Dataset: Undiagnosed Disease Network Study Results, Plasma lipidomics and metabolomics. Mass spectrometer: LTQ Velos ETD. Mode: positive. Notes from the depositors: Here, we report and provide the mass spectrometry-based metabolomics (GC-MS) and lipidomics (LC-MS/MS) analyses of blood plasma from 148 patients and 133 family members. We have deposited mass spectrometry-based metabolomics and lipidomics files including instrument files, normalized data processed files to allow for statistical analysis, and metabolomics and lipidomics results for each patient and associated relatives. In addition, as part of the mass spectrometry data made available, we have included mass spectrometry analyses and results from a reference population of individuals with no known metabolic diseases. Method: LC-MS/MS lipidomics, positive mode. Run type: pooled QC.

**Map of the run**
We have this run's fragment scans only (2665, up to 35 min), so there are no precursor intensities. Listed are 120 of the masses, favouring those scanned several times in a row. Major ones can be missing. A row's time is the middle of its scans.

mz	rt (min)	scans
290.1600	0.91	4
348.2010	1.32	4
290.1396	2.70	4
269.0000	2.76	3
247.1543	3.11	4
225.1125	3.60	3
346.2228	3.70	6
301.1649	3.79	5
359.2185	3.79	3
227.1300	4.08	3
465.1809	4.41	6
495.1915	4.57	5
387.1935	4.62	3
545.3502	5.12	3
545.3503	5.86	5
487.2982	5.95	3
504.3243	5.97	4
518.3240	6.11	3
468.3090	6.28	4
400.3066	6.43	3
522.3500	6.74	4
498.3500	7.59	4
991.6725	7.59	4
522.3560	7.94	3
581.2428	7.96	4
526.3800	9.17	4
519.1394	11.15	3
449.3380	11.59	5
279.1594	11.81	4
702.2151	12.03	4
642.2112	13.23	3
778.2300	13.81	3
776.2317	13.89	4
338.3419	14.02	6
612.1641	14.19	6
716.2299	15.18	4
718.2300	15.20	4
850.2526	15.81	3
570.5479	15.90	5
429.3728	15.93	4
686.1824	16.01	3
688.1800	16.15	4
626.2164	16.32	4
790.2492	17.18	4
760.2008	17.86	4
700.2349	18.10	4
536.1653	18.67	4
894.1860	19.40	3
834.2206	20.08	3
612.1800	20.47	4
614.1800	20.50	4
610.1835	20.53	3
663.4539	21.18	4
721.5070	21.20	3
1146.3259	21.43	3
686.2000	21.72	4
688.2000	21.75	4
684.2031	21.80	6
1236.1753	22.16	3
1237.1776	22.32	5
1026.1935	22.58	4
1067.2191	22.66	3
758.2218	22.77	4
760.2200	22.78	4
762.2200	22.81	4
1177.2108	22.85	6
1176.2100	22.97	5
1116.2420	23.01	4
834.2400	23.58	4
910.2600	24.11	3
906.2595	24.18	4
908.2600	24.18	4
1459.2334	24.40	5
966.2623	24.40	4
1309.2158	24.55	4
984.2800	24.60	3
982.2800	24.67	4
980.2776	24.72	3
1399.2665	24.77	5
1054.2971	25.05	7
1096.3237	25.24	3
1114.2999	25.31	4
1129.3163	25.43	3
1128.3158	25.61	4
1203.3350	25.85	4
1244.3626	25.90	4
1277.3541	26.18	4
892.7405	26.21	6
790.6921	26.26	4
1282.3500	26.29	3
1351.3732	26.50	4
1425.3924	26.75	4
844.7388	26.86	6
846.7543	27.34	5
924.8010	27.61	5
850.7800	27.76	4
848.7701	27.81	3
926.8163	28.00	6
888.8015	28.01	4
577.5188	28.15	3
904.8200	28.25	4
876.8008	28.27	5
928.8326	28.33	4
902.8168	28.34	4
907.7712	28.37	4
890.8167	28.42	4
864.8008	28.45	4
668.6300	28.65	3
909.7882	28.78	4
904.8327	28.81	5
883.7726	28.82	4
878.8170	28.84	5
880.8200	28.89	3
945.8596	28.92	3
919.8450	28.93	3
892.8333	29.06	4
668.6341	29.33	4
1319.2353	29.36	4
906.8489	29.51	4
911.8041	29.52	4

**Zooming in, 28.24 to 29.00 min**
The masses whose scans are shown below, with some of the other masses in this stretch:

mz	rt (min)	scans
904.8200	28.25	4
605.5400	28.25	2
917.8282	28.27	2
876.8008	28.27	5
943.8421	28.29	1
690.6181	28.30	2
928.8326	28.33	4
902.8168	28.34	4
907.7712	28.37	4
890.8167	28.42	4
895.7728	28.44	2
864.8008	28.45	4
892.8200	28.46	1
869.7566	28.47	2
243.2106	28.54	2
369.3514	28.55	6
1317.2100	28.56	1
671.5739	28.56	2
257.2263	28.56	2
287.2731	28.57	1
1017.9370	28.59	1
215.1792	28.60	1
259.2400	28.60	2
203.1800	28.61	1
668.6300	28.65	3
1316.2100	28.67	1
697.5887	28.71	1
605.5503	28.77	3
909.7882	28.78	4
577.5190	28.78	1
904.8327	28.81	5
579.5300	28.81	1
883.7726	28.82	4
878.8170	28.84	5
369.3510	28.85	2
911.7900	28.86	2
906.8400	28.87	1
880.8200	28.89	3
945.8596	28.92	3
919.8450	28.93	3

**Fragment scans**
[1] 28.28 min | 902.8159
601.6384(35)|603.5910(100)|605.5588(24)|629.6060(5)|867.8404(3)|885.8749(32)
Best ion formula, uncertain: C57H108NO6+.

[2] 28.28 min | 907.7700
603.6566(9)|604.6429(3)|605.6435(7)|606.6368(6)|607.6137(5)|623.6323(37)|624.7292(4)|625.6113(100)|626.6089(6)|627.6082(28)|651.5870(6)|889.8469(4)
C57H104NaO6+; most likely C57H104O6 as [M+Na]+. No structure assigned. A better scan would help confirm this.
Annotated peaks: 623.6323 C41H83O3+; 625.6113 C40H81O4+

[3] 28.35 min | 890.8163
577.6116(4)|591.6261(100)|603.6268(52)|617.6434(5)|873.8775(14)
Ion formula C56H108NO6+; adduct and structure open. A better scan would help confirm this.

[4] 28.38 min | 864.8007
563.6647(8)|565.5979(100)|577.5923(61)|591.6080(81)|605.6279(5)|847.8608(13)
Ion formula C54H106NO6+; adduct and structure open. Class: Glycerolipids. A better scan would help confirm this.
Annotated peaks: 577.5923 C39H77O2+; 591.6080 C40H79O2+

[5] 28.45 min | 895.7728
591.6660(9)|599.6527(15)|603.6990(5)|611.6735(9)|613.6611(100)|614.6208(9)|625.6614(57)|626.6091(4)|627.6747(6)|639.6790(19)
C56H104NaO6+; most likely C56H104O6 as [M+Na]+. No structure assigned. Class: Glycerolipids. A better scan would help confirm this.
Annotated peaks: 599.6527 C43H83+

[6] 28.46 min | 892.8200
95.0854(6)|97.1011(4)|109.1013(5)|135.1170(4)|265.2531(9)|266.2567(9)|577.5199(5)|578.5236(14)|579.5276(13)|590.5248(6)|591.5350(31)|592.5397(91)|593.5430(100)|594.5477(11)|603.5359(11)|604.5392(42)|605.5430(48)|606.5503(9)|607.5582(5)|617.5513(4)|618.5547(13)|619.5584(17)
Ion formula C56H108NO6+; adduct and structure open. The selected precursor is its M+2 isotope peak.

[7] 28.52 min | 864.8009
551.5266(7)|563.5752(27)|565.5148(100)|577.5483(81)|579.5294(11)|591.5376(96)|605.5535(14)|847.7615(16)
Ion formula C54H106NO6+; adduct and structure open.

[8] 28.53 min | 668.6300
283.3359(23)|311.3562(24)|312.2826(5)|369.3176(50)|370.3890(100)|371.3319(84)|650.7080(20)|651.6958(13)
Best ion formula, uncertain: C45H82NO2+. A better scan would help confirm this.
Annotated peaks: 283.3359 C20H43+; 369.3176 C26H41O+; 371.3319 C26H43O+

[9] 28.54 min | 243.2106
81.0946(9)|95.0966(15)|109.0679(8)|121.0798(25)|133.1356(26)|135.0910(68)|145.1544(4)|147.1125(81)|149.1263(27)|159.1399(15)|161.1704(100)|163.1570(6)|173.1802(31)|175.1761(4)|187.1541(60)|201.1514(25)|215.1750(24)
Ion formula C18H27+; adduct and structure open. A better scan would help confirm this. Some main peaks are unassigned, so the spectrum may be mixed.

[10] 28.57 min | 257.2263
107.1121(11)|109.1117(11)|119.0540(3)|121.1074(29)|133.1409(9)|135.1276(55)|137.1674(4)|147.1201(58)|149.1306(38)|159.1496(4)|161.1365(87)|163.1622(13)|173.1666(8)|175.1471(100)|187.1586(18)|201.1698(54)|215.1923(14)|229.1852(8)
Ion formula C19H29+; adduct and structure open. A better scan would help confirm this. Some main peaks are unassigned, so the spectrum may be mixed.

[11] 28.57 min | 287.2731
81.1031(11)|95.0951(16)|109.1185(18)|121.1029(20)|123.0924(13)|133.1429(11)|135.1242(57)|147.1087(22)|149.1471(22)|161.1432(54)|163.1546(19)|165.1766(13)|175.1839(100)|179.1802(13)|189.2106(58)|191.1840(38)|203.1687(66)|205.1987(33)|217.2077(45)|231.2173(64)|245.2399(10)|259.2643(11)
Ion formula C21H35+; adduct and structure open. A better scan would help confirm this. Some main peaks are unassigned, so the spectrum may be mixed.

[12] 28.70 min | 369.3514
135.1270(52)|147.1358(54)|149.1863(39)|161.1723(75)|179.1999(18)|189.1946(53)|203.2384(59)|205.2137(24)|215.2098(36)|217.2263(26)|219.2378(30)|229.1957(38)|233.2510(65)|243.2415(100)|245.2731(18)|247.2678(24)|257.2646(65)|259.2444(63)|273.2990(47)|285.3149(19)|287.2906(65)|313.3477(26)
Best ion formula, uncertain: C27H45+. A better scan would help confirm this. Some main peaks are unassigned, so the spectrum may be mixed.

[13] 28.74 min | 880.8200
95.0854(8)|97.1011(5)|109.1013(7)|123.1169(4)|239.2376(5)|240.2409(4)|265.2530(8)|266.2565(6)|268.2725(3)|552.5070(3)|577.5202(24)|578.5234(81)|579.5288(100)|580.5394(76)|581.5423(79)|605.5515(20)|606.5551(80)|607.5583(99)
Ion formula C55H108NO6+; adduct and structure open. The selected precursor is its M+2 isotope peak.

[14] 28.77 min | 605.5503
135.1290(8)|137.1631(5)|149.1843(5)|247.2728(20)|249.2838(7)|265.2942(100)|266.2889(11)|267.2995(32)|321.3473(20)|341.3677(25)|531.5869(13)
Best ion formula, uncertain: C39H73O4+. A better scan would help confirm this.

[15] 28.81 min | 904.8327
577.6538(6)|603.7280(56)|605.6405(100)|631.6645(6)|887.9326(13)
Best ion formula, uncertain: C57H110NO6+. A better scan would help confirm this.

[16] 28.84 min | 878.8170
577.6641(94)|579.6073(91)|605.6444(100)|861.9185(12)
Best ion formula, uncertain: C55H108NO6+. A better scan would help confirm this.
Annotated peaks: 577.6641 C41H85+; 579.6073 C39H79O2+

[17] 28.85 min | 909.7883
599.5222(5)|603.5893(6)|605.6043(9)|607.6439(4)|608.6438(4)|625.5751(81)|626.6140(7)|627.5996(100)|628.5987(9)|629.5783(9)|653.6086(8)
Ion formula C57H106NaO6+; adduct and structure open. A better scan would help confirm this.

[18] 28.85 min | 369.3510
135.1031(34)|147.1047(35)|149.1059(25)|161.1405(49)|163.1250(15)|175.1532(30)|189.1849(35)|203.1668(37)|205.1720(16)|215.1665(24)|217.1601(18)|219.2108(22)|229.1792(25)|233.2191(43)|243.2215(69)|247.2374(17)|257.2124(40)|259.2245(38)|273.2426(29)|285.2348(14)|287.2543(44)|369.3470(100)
Small ions: 161.1405 C6H17N4O+.

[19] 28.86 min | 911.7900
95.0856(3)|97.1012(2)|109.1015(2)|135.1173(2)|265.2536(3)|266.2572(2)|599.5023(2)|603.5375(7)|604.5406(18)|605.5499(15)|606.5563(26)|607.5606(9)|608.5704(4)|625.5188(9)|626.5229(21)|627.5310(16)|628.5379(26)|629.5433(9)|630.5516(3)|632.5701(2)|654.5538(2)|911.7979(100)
Best ion formula, uncertain: C57H106NaO6+.

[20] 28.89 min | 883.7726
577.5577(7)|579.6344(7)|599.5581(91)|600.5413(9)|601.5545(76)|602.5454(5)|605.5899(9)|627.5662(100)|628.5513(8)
C55H104NaO6+; most likely C55H104O6 as [M+Na]+. No structure assigned. A better scan would help confirm this.
Annotated peaks: 577.5577 C38H73O3+; 605.5899 C40H77O3+; 627.5662 C40H76NaO3+

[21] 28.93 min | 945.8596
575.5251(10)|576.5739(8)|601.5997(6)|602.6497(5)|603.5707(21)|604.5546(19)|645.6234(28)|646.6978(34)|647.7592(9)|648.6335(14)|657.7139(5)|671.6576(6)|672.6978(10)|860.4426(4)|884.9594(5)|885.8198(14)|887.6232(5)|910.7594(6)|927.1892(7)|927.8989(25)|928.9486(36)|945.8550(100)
Best ion formula, uncertain: C59H113N2O6+. Another ion of the same compound would help confirm this.

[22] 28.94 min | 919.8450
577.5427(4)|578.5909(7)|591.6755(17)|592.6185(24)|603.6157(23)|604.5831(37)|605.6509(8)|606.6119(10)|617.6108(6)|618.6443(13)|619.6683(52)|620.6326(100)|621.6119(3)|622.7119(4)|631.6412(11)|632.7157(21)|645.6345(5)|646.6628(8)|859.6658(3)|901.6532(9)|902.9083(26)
Best ion formula, uncertain: C57H111N2O6+. Another ion of the same compound would help confirm this.

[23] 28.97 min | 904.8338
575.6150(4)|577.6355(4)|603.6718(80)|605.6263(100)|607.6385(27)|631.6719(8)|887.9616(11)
Best ion formula, uncertain: C57H110NO6+.
Annotated peaks: 575.6150 C40H79O+; 605.6263 C41H81O2+; 607.6385 C41H83O2+

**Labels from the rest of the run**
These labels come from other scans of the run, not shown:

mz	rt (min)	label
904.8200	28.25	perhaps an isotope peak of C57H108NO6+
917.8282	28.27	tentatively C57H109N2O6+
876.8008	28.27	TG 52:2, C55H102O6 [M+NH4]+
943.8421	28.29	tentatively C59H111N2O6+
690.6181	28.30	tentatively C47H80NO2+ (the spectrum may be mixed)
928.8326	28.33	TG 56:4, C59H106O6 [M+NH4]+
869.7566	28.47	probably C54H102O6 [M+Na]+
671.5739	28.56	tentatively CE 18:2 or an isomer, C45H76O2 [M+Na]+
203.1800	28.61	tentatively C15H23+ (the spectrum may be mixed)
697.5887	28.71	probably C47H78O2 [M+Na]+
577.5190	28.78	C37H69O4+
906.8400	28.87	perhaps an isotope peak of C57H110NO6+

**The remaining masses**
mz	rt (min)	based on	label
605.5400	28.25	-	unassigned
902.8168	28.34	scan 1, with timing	probably [M+NH4]+ of the molecule that gives 907.7712 (C57H104O6)
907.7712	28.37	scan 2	probably C57H104O6 [M+Na]+
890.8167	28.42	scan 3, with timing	probably [M+NH4]+ of the molecule that gives 895.7728 (C56H104O6)
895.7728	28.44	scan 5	probably C56H104O6 [M+Na]+
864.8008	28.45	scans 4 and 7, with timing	probably [M+NH4]+ of the molecule that gives 869.7566 (C54H102O6)
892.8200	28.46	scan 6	perhaps an isotope peak of C56H108NO6+
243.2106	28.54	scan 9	probably C18H27+ (the spectrum may be mixed)
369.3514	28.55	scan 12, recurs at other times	tentatively C27H45+ (the spectrum may be mixed) (perhaps background, or a peak's tail)
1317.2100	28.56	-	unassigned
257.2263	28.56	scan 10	probably C19H29+ (the spectrum may be mixed)
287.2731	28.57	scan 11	probably C21H35+ (the spectrum may be mixed)
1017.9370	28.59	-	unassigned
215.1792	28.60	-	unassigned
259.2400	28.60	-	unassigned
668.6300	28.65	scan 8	tentatively C45H82NO2+
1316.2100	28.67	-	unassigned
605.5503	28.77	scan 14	tentatively C39H73O4+
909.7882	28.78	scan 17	probably C57H106NaO6+
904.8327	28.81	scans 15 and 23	tentatively C57H110NO6+
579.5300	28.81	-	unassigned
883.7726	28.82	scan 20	probably C55H104O6 [M+Na]+
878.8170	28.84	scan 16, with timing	probably [M+NH4]+ of the molecule that gives 883.7726 (C55H104O6)
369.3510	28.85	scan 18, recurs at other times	unassigned (perhaps background, or a peak's tail)
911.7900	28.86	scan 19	perhaps an isotope peak of C57H106NaO6+
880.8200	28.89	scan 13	perhaps an isotope peak of C55H108NO6+
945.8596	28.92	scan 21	tentatively C59H113N2O6+
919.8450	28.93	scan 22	tentatively C57H111N2O6+

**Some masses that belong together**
- At 28.37 min, 2 masses probably come from one molecule, C57H104O6: 907.7712 [M+Na]+ and 902.8168 [M+NH4]+.
- At 28.44 min, 2 masses probably come from one molecule, C56H104O6: 895.7728 [M+Na]+ and 890.8167 [M+NH4]+.
- At 28.47 min, 2 masses probably come from one molecule, C54H102O6: 869.7566 [M+Na]+ and 864.8008 [M+NH4]+.
- At 28.82 min, 2 masses probably come from one molecule, C55H104O6: 883.7726 [M+Na]+ and 878.8170 [M+NH4]+.